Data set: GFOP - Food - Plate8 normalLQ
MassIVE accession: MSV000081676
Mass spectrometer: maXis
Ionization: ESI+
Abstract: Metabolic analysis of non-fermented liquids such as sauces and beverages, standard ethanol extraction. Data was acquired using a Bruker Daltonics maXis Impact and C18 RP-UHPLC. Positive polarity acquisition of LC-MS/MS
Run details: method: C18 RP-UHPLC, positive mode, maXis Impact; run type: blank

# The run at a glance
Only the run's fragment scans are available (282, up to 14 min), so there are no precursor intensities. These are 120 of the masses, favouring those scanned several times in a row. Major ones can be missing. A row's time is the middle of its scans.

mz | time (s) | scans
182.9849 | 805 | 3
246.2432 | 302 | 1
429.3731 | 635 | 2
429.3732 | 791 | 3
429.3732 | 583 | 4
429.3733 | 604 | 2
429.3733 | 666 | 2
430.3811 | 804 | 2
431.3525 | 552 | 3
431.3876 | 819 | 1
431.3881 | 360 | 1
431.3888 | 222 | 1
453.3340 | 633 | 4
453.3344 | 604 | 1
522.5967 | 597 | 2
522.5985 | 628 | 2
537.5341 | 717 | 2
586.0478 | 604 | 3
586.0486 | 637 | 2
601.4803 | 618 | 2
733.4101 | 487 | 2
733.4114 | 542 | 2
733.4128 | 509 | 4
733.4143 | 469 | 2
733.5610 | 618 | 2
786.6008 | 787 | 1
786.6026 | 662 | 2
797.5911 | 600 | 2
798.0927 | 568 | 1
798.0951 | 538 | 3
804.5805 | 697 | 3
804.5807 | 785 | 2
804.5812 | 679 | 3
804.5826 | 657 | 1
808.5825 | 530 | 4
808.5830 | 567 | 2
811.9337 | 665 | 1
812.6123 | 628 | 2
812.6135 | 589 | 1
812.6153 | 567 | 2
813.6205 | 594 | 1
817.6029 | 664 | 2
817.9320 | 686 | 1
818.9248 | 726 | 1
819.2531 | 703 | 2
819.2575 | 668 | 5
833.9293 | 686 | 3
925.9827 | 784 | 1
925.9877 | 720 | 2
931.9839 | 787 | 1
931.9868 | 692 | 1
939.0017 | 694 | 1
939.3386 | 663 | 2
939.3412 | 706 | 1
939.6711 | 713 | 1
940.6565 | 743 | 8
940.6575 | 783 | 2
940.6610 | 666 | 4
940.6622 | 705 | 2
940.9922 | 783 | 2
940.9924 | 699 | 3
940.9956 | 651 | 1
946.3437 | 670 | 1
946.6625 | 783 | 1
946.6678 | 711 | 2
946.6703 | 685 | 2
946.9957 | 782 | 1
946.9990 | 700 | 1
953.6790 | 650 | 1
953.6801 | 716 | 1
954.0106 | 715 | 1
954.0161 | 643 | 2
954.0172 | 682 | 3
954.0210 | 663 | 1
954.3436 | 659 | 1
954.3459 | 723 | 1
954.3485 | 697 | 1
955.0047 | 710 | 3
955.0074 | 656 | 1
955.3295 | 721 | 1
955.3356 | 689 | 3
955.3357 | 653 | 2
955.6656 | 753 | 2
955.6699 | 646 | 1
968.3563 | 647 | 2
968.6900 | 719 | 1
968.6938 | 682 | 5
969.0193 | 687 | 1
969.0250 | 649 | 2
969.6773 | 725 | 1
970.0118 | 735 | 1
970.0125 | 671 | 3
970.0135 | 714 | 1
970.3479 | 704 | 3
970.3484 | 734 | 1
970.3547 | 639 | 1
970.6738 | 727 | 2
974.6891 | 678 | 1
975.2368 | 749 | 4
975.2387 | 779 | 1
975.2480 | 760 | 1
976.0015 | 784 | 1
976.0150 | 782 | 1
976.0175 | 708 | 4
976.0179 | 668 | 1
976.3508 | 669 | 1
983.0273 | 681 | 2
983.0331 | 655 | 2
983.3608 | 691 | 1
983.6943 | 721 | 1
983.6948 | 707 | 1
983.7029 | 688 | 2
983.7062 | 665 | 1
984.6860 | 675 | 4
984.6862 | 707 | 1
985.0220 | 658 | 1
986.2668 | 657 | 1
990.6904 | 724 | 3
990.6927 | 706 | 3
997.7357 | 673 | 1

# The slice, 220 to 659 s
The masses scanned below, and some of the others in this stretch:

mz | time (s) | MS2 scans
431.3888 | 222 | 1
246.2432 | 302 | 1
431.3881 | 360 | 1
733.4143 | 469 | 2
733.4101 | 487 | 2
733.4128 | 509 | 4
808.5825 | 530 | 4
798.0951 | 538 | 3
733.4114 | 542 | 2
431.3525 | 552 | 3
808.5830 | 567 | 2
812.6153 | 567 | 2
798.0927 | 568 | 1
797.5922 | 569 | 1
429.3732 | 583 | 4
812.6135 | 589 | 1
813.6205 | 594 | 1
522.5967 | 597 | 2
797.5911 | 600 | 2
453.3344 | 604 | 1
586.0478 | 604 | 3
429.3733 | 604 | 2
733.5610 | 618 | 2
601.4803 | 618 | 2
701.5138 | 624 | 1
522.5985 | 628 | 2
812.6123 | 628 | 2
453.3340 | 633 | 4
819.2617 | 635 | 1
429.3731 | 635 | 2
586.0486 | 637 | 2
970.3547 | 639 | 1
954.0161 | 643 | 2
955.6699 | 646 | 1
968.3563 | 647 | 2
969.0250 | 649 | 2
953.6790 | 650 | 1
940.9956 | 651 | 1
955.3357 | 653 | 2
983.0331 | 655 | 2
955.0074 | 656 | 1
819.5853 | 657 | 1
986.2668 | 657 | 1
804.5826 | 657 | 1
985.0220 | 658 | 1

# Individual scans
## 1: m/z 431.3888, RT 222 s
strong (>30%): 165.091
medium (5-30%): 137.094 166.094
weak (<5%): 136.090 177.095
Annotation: Ranked ion formulas (unconfirmed): C29H51O2+, score 0.60. The first would be C29H50O2 as [M+H]+. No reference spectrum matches.

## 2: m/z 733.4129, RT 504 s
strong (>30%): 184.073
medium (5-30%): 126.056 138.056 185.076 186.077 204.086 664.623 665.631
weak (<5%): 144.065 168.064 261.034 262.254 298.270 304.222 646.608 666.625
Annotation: Low-mass fragments fit 138.056 C7H8NO2+, 126.056 C6H8NO2+. No confident formula. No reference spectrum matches.

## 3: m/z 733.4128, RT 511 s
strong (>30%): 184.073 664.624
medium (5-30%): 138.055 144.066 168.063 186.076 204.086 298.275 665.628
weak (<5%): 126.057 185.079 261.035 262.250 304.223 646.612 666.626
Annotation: Low-mass fragments fit 144.066 C6H10NO3+, 138.055 C7H8NO2+. No confident formula. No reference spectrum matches.

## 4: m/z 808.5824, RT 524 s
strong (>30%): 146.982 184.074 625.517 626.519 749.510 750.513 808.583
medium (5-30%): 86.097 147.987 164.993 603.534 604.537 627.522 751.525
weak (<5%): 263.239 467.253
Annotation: Likely formula C44H84NO8P ([M+Na]+, ion C44H84NNaO8P+). (p = 0.71). Likely class: Glycerophospholipids.
Peak assignments:
- 808.583 precursor
- 751.525 C41H77NaO8P+ (C3H7N lost)
- 750.513 C41H76NaO8P+•
- 749.510 C41H75NaO8P+ (C3H9N lost)
- 467.253 C23H41NaO6P+
- 164.993 C2H7NaO5P+
- 146.982 C2H5NaO4P+

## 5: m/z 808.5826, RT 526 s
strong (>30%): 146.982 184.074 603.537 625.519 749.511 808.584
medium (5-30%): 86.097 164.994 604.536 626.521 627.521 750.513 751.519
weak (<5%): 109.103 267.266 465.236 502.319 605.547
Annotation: Likely formula C44H84NO8P ([M+Na]+, ion C44H84NNaO8P+). (p = 0.70).
Peak assignments:
- 808.584 precursor
- 749.511 C41H75NaO8P+ (C3H9N lost)
- 603.537 C39H71O4+
- 146.982 C2H5NaO4P+
- 86.097 C5H12N+

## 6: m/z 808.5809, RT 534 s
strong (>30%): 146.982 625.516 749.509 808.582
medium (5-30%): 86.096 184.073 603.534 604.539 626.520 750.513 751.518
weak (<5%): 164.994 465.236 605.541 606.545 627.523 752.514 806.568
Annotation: Likely formula C44H84NO8P ([M+Na]+, ion C44H84NNaO8P+). (p = 0.70). Likely class: Glycerophospholipids.
Peak assignments:
- 808.582 precursor
- 749.509 C41H75NaO8P+ (C3H9N lost)
- 465.236 C23H39NaO6P+
- 146.982 C2H5NaO4P+
- 86.096 C5H12N+

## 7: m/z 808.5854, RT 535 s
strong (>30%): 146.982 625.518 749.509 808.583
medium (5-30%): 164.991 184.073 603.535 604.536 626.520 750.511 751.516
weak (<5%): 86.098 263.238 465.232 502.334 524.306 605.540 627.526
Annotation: Likely formula C44H84NO8P ([M+Na]+, ion C44H84NNaO8P+). (p = 0.70).
Peak assignments:
- 808.583 precursor
- 749.509 C41H75NaO8P+ (C3H9N lost)
- 146.982 C2H5NaO4P+

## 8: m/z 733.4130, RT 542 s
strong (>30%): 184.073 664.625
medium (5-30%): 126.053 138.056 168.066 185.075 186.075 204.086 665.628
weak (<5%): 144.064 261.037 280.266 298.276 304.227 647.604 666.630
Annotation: Low-mass fragments fit 168.066 C8H10NO3+, 138.056 C7H8NO2+. No confident formula. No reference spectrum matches.

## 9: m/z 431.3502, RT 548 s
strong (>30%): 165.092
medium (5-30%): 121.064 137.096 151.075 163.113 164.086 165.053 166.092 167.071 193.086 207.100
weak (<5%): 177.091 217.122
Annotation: Low-mass fragments fit 167.071 C9H11O3+, 165.092 C10H13O2+. Ranked ion formulas (unconfirmed): C28H47O3+, score 0.42. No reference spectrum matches.

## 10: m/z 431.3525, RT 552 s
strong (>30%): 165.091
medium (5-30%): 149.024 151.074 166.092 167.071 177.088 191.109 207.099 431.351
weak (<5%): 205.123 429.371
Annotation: Ranked ion formulas (unconfirmed): C28H47O3+, score 0.64. Assuming C28H47O3+: assigned ions: 205.123 C13H17O2+, 165.091 C10H13O2+, 149.024 C8H5O3+. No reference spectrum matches.

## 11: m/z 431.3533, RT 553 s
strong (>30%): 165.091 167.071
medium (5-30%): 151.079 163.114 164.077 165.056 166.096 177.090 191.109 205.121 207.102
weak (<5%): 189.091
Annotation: Ranked ion formulas (unconfirmed): C28H47O3+, score 0.65. Assuming C28H47O3+: assigned product ions: 207.102 C12H15O3+, 189.091 C12H13O2+, 177.090 C11H13O2+, 167.071 C9H11O3+, 165.091 C10H13O2+. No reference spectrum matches.

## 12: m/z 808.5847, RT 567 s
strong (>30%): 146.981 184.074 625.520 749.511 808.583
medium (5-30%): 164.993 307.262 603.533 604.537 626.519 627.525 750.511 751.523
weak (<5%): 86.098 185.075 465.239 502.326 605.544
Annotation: Best ion formula, uncertain: C44H84NNaO8P+. This ion alone may not settle the call. (p = 0.84).
Peak assignments:
- 808.583 precursor
- 751.523 C41H77NaO8P+ (C3H7N lost)
- 749.511 C41H75NaO8P+ (C3H9N lost)
- 164.993 C2H7NaO5P+
- 146.981 C2H5NaO4P+

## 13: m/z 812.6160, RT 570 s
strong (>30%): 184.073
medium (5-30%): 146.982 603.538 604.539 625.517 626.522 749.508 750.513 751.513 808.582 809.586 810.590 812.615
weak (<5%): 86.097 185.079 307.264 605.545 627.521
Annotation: A weak lead: PC 38:3, C46H86NO8P, [M+H]+. This spectrum alone may not be enough to confirm it. (p = 0.53).
Peak assignments:
- 812.615 precursor
- 625.517 C34H74O7P+ (C12H13NO lost)
- 604.539 C35H75NO4P+
- 603.538 C39H71O4+
- 184.073 C5H15NO4P+

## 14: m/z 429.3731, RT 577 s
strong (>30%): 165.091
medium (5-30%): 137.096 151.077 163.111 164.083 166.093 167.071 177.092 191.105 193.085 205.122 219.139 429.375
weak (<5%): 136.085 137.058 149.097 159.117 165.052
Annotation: Composition C29H49O2+; not identified further. (p = 0.94). Likely class: Prenol lipids. This scan alone may not settle the call.
Peak assignments:
- 429.375 precursor
- 219.139 C14H19O2+
- 205.122 C13H17O2+
- 165.091 C10H13O2+
- 164.083 C10H12O2+•
- 137.096 C9H13O+

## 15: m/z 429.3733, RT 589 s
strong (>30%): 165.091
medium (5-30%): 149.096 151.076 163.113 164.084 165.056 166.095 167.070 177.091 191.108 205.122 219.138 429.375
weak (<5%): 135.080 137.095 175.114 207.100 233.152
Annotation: Likely formula C29H48O2 ([M+H]+, ion C29H49O2+). (p = 0.71). Likely class: Prenol lipids.
Peak assignments:
- 429.375 precursor
- 219.138 C14H19O2+
- 205.122 C13H17O2+
- 191.108 C12H15O2+
- 177.091 C11H13O2+
- 165.091 C10H13O2+
- 164.084 C10H12O2+•
- 163.113 C11H15O+
- 149.096 C10H13O+
Chance of each structure for C29H48O2 [M+H]+:
- 13% Cc1c(C)c2c(c(C)c1O)C=CC(C)(CCCC(C)CCCC(C)CCCC(C)C)O2
- 3% C=C(C)C(CCC(C)CCCC(C)C)CCC1(C)CCc2c(C)c(O)c(C)c(C)c2O1
- 84% other

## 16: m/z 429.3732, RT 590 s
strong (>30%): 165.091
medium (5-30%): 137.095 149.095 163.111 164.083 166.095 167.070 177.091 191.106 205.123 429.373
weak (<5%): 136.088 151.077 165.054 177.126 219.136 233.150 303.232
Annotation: Best ion formula, uncertain: C29H49O2+. (p = 0.58).
Peak assignments:
- 429.373 precursor
- 205.123 C13H17O2+
- 191.106 C12H15O2+
- 177.091 C11H13O2+
- 165.091 C10H13O2+
- 164.083 C10H12O2+•
- 163.111 C11H15O+
- 149.095 C10H13O+
- 137.095 C9H13O+

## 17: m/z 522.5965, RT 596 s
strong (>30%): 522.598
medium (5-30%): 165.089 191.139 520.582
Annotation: Composition C36H76N+; not identified further. This scan alone may not settle the call.

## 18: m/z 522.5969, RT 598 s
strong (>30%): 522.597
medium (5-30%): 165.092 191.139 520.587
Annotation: Composition C36H76N+; not identified further. This scan alone may not settle the call.

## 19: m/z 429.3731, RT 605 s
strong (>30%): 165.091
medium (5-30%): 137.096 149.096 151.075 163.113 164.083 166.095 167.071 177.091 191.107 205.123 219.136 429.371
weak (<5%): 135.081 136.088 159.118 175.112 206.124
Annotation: Likely formula C29H48O2 ([M+H]+, ion C29H49O2+). (p = 0.74).
Peak assignments:
- 429.371 precursor
- 205.123 C13H17O2+
- 191.107 C12H15O2+
- 177.091 C11H13O2+
- 175.112 C12H15O+
- 165.091 C10H13O2+
- 164.083 C10H12O2+•
- 163.113 C11H15O+
- 151.075 C9H11O2+
- 149.096 C10H13O+
- 137.096 C9H13O+

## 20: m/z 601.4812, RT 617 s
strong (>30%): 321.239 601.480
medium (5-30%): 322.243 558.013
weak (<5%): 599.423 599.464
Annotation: Likely formula C36H66O5 ([M+Na]+, ion C36H66NaO5+). (p = 0.73).
Peak assignments:
- 601.480 precursor
- 321.239 C18H34NaO3+
Chance of each structure for C36H66O5 [M+Na]+:
- 7% CCCCCCC(O)CC=CCCCCCCCC(=O)OC(=O)CCCCCCCC=CCC(O)CCCCCC
- 6% 12-[(12R)-12-hydroxyoctadec-9-enoyl]oxyoctadec-2-enoic acid, CCCCCCC(O)CC=CCCCCCCCC(=O)OC(CCCCCC)CCCCCCCCC=CC(=O)O
- 87% other

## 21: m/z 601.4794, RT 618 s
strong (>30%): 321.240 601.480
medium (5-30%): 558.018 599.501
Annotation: Best ion formula, uncertain: C36H66NaO5+. This scan alone may not settle the call. (p = 0.73).
Peak assignments:
- 601.480 precursor
- 321.240 C18H34NaO3+

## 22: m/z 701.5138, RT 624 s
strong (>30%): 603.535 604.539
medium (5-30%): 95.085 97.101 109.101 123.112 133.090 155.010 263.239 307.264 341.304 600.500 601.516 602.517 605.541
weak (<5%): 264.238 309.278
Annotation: Tentatively 1-palmitoyl-2-linoleoyl-glycero-3-phosphoethanol, CCCCCC=CCC=CCCCCCCCC(=O)OC(COC(=O)CCCCCCCCCCCCCCC)COP(=O)(O)OCC or a related isomer (C39H73O8P, [M+H]+). This scan alone may not settle the call. (p = 0.53).
Peak assignments:
- 603.535 C39H71O4+ (H3PO4 lost)
- 601.516 C39H69O4+
- 341.304 C21H41O3+
- 155.010 C3H8O5P+
- 109.101 C8H13+
- 97.101 C7H13+
- 95.085 C7H11+

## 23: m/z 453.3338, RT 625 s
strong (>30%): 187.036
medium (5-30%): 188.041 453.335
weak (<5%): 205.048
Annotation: Best ion formula, uncertain: C28H46NaO3+. (p = 0.58).
Peak assignments:
- 453.335 precursor
- 187.036 C9H8NaO3+
Chance of each structure for C28H46O3 [M+Na]+:
- 11% Cc1c(O)cc2c(c1C=O)OC(C)(CCCC(C)CCCC(C)CCCC(C)C)CC2
- 10% Cc1cc(O)c(C=O)c2c1OC(C)(CCCC(C)CCCC(C)CCCC(C)C)CC2
- 6% CC(=O)c1c(O)ccc2c1OC(C)(CCCC(C)CCCC(C)CCCC(C)C)CC2
- 4% CC(=O)c1cc2c(cc1O)OC(C)(CCCC(C)CCCC(C)CCCC(C)C)CC2
- 69% other

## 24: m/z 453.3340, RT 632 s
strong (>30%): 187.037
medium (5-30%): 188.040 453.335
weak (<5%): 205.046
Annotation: Best ion formula, uncertain: C28H46NaO3+. (p = 0.58).
Peak assignments:
- 453.335 precursor
- 187.037 C9H8NaO3+
Chance of each structure for C28H46O3 [M+Na]+:
- 11% Cc1c(O)cc2c(c1C=O)OC(C)(CCCC(C)CCCC(C)CCCC(C)C)CC2
- 10% Cc1cc(O)c(C=O)c2c1OC(C)(CCCC(C)CCCC(C)CCCC(C)C)CC2
- 6% CC(=O)c1c(O)ccc2c1OC(C)(CCCC(C)CCCC(C)CCCC(C)C)CC2
- 4% CC(=O)c1cc2c(cc1O)OC(C)(CCCC(C)CCCC(C)CCCC(C)C)CC2
- 69% other

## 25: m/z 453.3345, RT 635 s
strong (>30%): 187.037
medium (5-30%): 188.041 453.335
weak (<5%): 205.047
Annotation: Best ion formula, uncertain: C28H46NaO3+. (p = 0.58).
Peak assignments:
- 453.335 precursor
- 187.037 C9H8NaO3+
Chance of each structure for C28H46O3 [M+Na]+:
- 11% Cc1c(O)cc2c(c1C=O)OC(C)(CCCC(C)CCCC(C)CCCC(C)C)CC2
- 10% Cc1cc(O)c(C=O)c2c1OC(C)(CCCC(C)CCCC(C)CCCC(C)C)CC2
- 6% CC(=O)c1c(O)ccc2c1OC(C)(CCCC(C)CCCC(C)CCCC(C)C)CC2
- 4% CC(=O)c1cc2c(cc1O)OC(C)(CCCC(C)CCCC(C)CCCC(C)C)CC2
- 69% other

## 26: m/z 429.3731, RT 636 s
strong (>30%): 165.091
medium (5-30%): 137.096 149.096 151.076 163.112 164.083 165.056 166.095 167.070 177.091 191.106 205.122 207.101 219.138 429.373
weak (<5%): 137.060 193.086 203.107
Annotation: Best ion formula, uncertain: C29H49O2+. (p = 0.58).
Peak assignments:
- 429.373 precursor
- 219.138 C14H19O2+
- 205.122 C13H17O2+
- 203.107 C13H15O2+
- 191.106 C12H15O2+
- 177.091 C11H13O2+
- 165.091 C10H13O2+
- 164.083 C10H12O2+•
- 163.112 C11H15O+
- 151.076 C9H11O2+
- 149.096 C10H13O+
- 137.096 C9H13O+
- 137.060 C8H9O2+

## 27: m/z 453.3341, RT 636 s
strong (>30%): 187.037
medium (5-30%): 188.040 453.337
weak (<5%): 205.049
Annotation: Best ion formula, uncertain: C28H46NaO3+. (p = 0.58).
Peak assignments:
- 453.337 precursor
- 187.037 C9H8NaO3+
Chance of each structure for C28H46O3 [M+Na]+:
- 11% Cc1c(O)cc2c(c1C=O)OC(C)(CCCC(C)CCCC(C)CCCC(C)C)CC2
- 10% Cc1cc(O)c(C=O)c2c1OC(C)(CCCC(C)CCCC(C)CCCC(C)C)CC2
- 6% CC(=O)c1c(O)ccc2c1OC(C)(CCCC(C)CCCC(C)CCCC(C)C)CC2
- 4% CC(=O)c1cc2c(cc1O)OC(C)(CCCC(C)CCCC(C)CCCC(C)C)CC2
- 69% other

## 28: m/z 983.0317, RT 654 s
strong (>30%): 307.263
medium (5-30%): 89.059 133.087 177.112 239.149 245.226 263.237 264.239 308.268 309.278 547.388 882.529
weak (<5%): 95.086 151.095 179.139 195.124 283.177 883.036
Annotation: Low-mass fragments fit 89.059 C4H9O2+. No confident formula. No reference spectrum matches.

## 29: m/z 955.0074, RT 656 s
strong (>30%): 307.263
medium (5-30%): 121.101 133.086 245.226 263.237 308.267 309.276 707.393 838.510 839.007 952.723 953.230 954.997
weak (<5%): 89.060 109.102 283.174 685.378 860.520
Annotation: Low-mass fragments fit 121.101 C9H13+. No confident formula. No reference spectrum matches.

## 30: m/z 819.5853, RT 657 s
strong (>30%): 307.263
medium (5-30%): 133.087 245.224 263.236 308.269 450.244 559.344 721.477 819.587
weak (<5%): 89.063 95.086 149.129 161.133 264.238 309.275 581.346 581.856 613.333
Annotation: A weak lead: PS 37:2, C43H80NO10P, [M+NH4]+. (p = 0.59).
Peak assignments:
- 819.587 precursor
- 721.477 C36H70N2O10P+ (C7H14 lost)

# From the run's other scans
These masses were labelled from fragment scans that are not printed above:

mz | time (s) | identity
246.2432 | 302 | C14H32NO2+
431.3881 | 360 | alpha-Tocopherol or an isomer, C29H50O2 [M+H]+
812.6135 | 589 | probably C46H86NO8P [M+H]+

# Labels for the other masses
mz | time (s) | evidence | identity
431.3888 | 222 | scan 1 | no label
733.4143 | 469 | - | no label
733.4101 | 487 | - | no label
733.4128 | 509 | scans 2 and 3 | no label
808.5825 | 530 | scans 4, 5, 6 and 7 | probably C44H84NO8P [M+Na]+
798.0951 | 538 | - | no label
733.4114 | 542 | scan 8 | no label
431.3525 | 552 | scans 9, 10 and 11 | no label
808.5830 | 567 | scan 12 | tentatively C44H84NNaO8P+
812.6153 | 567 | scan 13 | tentatively PC 38:3, C46H86NO8P [M+H]+
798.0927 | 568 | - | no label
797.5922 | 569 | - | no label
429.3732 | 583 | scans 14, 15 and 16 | probably C29H48O2 [M+H]+
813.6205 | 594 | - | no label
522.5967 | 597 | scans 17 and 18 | probably C36H76N+
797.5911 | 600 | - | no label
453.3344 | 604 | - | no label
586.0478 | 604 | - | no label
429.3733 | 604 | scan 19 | probably C29H48O2 [M+H]+
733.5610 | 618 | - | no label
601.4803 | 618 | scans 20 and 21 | probably C36H66O5 [M+Na]+
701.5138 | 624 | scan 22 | tentatively 1-palmitoyl-2-linoleoyl-glycero-3-phosphoethanol or an isomer, C39H73O8P [M+H]+
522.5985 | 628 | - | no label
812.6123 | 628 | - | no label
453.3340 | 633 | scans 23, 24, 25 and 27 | tentatively C28H46NaO3+
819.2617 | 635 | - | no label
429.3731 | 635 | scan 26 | tentatively C29H49O2+
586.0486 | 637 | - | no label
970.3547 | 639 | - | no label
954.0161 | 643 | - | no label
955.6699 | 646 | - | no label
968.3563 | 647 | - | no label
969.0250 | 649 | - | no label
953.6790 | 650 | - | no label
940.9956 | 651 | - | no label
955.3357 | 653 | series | probably a PEG-type polymer or detergent, in a series with steps of C2H4O
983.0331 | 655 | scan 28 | no label
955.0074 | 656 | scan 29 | no label
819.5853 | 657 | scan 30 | tentatively PS 37:2, C43H80NO10P [M+NH4]+
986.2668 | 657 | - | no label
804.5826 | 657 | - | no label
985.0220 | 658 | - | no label